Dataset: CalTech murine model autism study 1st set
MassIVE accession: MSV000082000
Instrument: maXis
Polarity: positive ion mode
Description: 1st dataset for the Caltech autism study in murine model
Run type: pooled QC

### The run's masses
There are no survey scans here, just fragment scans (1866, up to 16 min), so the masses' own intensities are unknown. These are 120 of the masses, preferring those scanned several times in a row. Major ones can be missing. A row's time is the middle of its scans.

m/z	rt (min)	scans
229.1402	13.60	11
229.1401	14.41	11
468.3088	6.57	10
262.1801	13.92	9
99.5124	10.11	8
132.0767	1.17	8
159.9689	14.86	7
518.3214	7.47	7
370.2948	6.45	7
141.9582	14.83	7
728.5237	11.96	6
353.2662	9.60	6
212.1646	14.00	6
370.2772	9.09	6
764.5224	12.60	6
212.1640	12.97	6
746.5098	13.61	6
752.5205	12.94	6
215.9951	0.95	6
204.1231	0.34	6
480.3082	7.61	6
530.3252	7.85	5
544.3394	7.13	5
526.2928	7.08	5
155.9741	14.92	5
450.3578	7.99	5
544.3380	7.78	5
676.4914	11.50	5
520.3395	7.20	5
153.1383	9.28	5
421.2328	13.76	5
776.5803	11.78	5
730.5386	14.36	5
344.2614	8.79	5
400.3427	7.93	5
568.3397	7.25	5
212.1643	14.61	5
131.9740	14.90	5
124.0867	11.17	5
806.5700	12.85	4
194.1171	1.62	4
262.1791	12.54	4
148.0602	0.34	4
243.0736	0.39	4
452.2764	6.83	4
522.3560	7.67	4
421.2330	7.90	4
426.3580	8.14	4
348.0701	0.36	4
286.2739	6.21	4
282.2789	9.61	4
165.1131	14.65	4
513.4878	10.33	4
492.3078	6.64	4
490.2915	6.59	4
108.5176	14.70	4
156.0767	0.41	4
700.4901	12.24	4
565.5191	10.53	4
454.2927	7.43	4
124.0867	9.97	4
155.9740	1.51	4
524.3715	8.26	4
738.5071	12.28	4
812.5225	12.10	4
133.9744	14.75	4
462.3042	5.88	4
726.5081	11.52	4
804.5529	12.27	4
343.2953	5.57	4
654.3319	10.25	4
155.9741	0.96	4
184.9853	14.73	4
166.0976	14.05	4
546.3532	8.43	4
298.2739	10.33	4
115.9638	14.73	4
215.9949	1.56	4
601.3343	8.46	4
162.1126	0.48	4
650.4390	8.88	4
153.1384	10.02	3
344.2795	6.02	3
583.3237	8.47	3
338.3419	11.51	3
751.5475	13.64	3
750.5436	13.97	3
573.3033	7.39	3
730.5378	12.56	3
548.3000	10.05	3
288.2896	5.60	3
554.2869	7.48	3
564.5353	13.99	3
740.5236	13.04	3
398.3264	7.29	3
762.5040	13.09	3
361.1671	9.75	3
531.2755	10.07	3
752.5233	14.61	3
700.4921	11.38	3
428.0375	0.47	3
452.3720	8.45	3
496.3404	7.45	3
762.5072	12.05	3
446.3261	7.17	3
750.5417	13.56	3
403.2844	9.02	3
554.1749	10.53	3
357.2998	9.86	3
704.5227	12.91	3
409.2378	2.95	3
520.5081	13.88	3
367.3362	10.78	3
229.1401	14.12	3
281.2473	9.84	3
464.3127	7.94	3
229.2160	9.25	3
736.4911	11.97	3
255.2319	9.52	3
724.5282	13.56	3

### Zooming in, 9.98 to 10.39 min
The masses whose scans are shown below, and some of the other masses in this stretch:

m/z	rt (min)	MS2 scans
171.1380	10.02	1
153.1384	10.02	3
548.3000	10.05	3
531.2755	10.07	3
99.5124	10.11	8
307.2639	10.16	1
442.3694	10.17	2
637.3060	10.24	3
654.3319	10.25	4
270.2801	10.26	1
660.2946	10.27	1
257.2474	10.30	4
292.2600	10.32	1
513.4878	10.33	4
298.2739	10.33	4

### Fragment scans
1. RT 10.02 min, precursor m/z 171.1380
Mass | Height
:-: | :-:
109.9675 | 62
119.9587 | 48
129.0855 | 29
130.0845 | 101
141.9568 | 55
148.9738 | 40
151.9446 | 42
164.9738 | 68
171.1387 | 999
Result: C10H19O2+; most likely C10H18O2 as [M+H]+. No structure assigned.

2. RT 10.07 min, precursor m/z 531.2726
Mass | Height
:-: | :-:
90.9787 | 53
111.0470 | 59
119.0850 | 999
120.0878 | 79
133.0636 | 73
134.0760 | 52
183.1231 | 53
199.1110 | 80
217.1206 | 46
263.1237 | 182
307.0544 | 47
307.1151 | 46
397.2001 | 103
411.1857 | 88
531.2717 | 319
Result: Tentative composition C33H39O6+. This ion alone may not settle the call. Estimated probability 0.87.
Fragment ions: m/z 531.2717 C33H39O6+ (precursor); m/z 397.2001 C24H29O5+ (loss of C9H10O); m/z 307.1151 C16H19O6+; m/z 217.1206 C14H17O2+; m/z 199.1110 C14H15O+; m/z 133.0636 C9H9O+; m/z 119.0850 C9H11+

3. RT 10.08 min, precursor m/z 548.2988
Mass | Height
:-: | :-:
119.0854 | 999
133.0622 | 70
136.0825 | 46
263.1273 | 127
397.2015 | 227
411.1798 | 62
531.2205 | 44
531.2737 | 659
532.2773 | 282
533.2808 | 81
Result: C33H42NO6+; most likely C33H38O6 as [M+NH4]+. No structure assigned. Estimated probability 0.83.
Fragment ions: m/z 531.2737 C33H39O6+ (loss of NH3); m/z 411.1798 C24H27O6+ (loss of C9H15N); m/z 397.2015 C24H29O5+ (loss of C9H13NO); m/z 263.1273 C15H19O4+; m/z 119.0854 C9H11+

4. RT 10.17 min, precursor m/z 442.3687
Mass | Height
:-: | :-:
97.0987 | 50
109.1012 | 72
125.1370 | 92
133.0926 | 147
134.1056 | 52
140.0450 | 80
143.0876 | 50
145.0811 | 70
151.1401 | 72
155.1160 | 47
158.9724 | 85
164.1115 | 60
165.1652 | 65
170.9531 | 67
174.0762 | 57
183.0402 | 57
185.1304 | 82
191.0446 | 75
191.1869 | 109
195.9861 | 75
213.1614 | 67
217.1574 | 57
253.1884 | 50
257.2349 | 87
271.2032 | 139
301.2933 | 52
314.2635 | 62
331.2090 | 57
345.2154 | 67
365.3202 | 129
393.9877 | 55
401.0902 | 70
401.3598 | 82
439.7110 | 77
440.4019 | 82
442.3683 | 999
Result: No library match. No confident formula.

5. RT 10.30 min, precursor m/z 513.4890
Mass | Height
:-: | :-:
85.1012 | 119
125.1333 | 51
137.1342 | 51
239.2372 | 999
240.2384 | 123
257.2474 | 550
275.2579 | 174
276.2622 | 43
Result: The ion is C32H65O4+. Estimated probability 1.00.
Fragment ions: m/z 275.2579 C16H35O3+; m/z 257.2474 C16H33O2+; m/z 239.2372 C16H31O+; m/z 125.1333 C9H17+; m/z 85.1012 C6H13+

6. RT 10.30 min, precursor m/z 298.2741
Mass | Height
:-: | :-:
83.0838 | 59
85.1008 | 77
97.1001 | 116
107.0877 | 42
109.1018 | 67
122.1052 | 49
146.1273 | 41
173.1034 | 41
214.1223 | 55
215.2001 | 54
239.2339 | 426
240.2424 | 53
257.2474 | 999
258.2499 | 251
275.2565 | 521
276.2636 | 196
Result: Tentative composition C18H36NO2+. This ion alone may not settle the call. Much of the strong signal is not assigned to this ion.

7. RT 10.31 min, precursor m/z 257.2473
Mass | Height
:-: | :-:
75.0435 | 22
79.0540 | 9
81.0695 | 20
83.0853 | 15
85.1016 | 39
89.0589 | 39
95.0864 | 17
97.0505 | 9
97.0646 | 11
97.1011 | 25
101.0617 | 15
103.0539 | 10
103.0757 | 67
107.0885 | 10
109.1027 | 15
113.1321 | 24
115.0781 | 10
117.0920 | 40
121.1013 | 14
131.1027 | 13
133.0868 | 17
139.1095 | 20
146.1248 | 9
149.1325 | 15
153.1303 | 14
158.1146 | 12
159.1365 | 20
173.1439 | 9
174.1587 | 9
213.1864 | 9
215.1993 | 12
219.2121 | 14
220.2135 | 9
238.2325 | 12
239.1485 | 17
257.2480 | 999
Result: The ion is C16H33O2+. Estimated probability 1.00. Class: Fatty Acyls. Possibly formed in the source.
Fragment ions: m/z 257.2480 C16H33O2+ (precursor); m/z 215.1993 C13H27O2+ (loss of C3H6); m/z 121.1013 C9H13+; m/z 117.0920 C6H13O2+ (loss of C10H20); m/z 113.1321 C8H17+ (loss of C8H16O2); m/z 103.0757 C5H11O2+ (loss of C11H22); m/z 97.1011 C7H13+ (loss of C9H20O2); m/z 97.0646 C6H9O+; m/z 95.0864 C7H11+; m/z 85.1016 C6H13+ (loss of C10H20O2); m/z 83.0853 C6H11+ (loss of C10H22O2); m/z 81.0695 C6H9+; m/z 79.0540 C6H7+; m/z 75.0435 C3H7O2+ (loss of C13H26)

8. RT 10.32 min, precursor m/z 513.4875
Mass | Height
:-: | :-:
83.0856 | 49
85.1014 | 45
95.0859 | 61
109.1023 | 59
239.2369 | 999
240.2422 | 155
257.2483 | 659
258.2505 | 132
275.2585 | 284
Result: The ion is C32H65O4+. Estimated probability 1.00. Class: Fatty Acyls.
Fragment ions: m/z 275.2585 C16H35O3+; m/z 257.2483 C16H33O2+; m/z 239.2369 C16H31O+; m/z 109.1023 C8H13+; m/z 95.0859 C7H11+; m/z 85.1014 C6H13+; m/z 83.0856 C6H11+

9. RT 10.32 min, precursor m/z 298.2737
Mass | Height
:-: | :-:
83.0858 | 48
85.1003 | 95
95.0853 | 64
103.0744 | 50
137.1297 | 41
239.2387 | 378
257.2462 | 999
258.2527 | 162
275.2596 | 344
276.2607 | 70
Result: The ion is C18H36NO2+. This scan alone may not settle the call. Estimated probability 0.94.
Fragment ions: m/z 257.2462 C16H33O2+ (loss of C2H3N); m/z 103.0744 C5H11O2+ (loss of C13H25N); m/z 95.0853 C7H11+; m/z 85.1003 C6H13+; m/z 83.0858 C6H11+

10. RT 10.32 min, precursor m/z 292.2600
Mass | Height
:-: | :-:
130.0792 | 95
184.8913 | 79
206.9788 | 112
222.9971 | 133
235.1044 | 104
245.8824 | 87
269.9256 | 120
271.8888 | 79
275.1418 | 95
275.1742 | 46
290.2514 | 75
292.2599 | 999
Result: Tentative composition C17H35NNaO+. This ion alone may not settle the call.

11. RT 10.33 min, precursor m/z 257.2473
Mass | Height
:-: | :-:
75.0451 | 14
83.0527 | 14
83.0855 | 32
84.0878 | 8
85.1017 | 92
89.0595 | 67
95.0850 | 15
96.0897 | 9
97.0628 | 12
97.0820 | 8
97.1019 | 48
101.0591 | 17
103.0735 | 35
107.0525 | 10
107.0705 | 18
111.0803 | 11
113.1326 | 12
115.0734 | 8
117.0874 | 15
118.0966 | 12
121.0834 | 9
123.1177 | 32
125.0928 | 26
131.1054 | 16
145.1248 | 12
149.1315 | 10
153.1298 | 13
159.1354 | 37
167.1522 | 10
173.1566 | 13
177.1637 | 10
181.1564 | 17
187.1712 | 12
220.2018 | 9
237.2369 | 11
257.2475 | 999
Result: The ion is C16H33O2+. Estimated probability 1.00. Class: Fatty Acyls. Possibly formed in the source.
Fragment ions: m/z 257.2475 C16H33O2+ (precursor); m/z 177.1637 C13H21+; m/z 131.1054 C7H15O2+ (loss of C9H18); m/z 123.1177 C9H15+; m/z 113.1326 C8H17+ (loss of C8H16O2); m/z 111.0803 C7H11O+; m/z 101.0591 C5H9O2+ (loss of C11H24); m/z 97.1019 C7H13+ (loss of C9H20O2); m/z 95.0850 C7H11+; m/z 85.1017 C6H13+ (loss of C10H20O2); m/z 83.0855 C6H11+ (loss of C10H22O2); m/z 75.0451 C3H7O2+ (loss of C13H26)

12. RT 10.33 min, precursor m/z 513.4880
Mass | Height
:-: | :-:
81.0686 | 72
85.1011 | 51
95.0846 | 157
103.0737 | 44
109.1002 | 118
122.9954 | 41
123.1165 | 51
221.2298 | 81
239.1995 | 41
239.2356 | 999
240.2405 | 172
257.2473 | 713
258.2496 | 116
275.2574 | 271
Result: The ion is C32H65O4+. Estimated probability 0.96.
Fragment ions: m/z 275.2574 C16H35O3+; m/z 257.2473 C16H33O2+; m/z 239.2356 C16H31O+; m/z 239.1995 C15H27O2+; m/z 123.1165 C9H15+; m/z 109.1002 C8H13+; m/z 95.0846 C7H11+; m/z 85.1011 C6H13+

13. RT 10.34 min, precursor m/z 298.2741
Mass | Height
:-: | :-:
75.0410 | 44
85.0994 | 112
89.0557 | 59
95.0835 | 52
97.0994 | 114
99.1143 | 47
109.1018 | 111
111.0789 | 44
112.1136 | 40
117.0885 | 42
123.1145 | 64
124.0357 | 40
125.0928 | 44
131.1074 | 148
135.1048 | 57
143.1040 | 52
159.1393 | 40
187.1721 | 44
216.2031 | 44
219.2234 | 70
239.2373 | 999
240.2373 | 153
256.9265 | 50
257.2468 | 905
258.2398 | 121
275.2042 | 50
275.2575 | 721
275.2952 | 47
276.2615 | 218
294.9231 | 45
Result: Tentative composition C18H36NO2+. This spectrum alone may not be enough to confirm it. Estimated probability 0.56.
Fragment ions: m/z 257.2468 C16H33O2+ (loss of C2H3N); m/z 239.2373 C16H31O+ (loss of C2H5NO); m/z 131.1074 C7H15O2+ (loss of C11H21N); m/z 109.1018 C8H13+ (loss of C10H23NO2)

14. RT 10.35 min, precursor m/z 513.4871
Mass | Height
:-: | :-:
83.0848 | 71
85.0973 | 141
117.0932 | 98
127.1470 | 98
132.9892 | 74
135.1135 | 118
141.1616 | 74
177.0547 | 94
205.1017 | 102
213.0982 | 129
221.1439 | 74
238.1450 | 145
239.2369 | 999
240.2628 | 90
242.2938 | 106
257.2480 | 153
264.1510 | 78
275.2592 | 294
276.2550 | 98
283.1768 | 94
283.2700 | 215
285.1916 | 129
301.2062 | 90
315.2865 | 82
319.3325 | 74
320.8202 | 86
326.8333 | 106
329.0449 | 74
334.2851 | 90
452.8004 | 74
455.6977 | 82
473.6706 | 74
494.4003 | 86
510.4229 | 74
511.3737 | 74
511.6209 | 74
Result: Tentative composition C32H65O4+. Estimated probability 0.88.
Fragment ions: m/z 275.2592 C16H35O3+; m/z 257.2480 C16H33O2+; m/z 239.2369 C16H31O+; m/z 127.1470 C9H19+; m/z 83.0848 C6H11+

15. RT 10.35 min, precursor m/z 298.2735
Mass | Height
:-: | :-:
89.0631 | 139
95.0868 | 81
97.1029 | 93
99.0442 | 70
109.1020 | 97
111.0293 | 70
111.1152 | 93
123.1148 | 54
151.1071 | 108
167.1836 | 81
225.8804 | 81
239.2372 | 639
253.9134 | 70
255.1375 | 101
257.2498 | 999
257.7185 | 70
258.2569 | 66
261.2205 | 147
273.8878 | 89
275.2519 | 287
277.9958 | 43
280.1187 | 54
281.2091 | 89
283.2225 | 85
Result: The ion is C18H36NO2+. This scan alone may not settle the call.

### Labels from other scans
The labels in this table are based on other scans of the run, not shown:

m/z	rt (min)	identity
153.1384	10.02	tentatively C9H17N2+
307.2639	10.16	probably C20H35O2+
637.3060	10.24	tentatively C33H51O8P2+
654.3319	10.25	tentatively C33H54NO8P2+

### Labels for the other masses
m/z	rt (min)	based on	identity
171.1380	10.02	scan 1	probably C10H18O2 [M+H]+
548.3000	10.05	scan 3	probably C33H38O6 [M+NH4]+
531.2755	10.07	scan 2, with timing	probably [M+H]+ of the molecule that gives 548.3000 (C33H38O6)
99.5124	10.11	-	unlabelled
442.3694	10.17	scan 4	unlabelled
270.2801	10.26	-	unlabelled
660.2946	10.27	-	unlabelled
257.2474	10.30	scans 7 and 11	C16H33O2+
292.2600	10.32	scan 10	tentatively C17H35NNaO+
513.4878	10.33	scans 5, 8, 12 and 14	C32H65O4+
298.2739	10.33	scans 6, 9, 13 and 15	tentatively C18H36NO2+ (the spectrum may be mixed)

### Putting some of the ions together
- At 10.05 min, 2 masses probably come from one molecule, C33H38O6: 548.3000 [M+NH4]+ and 531.2755 [M+H]+.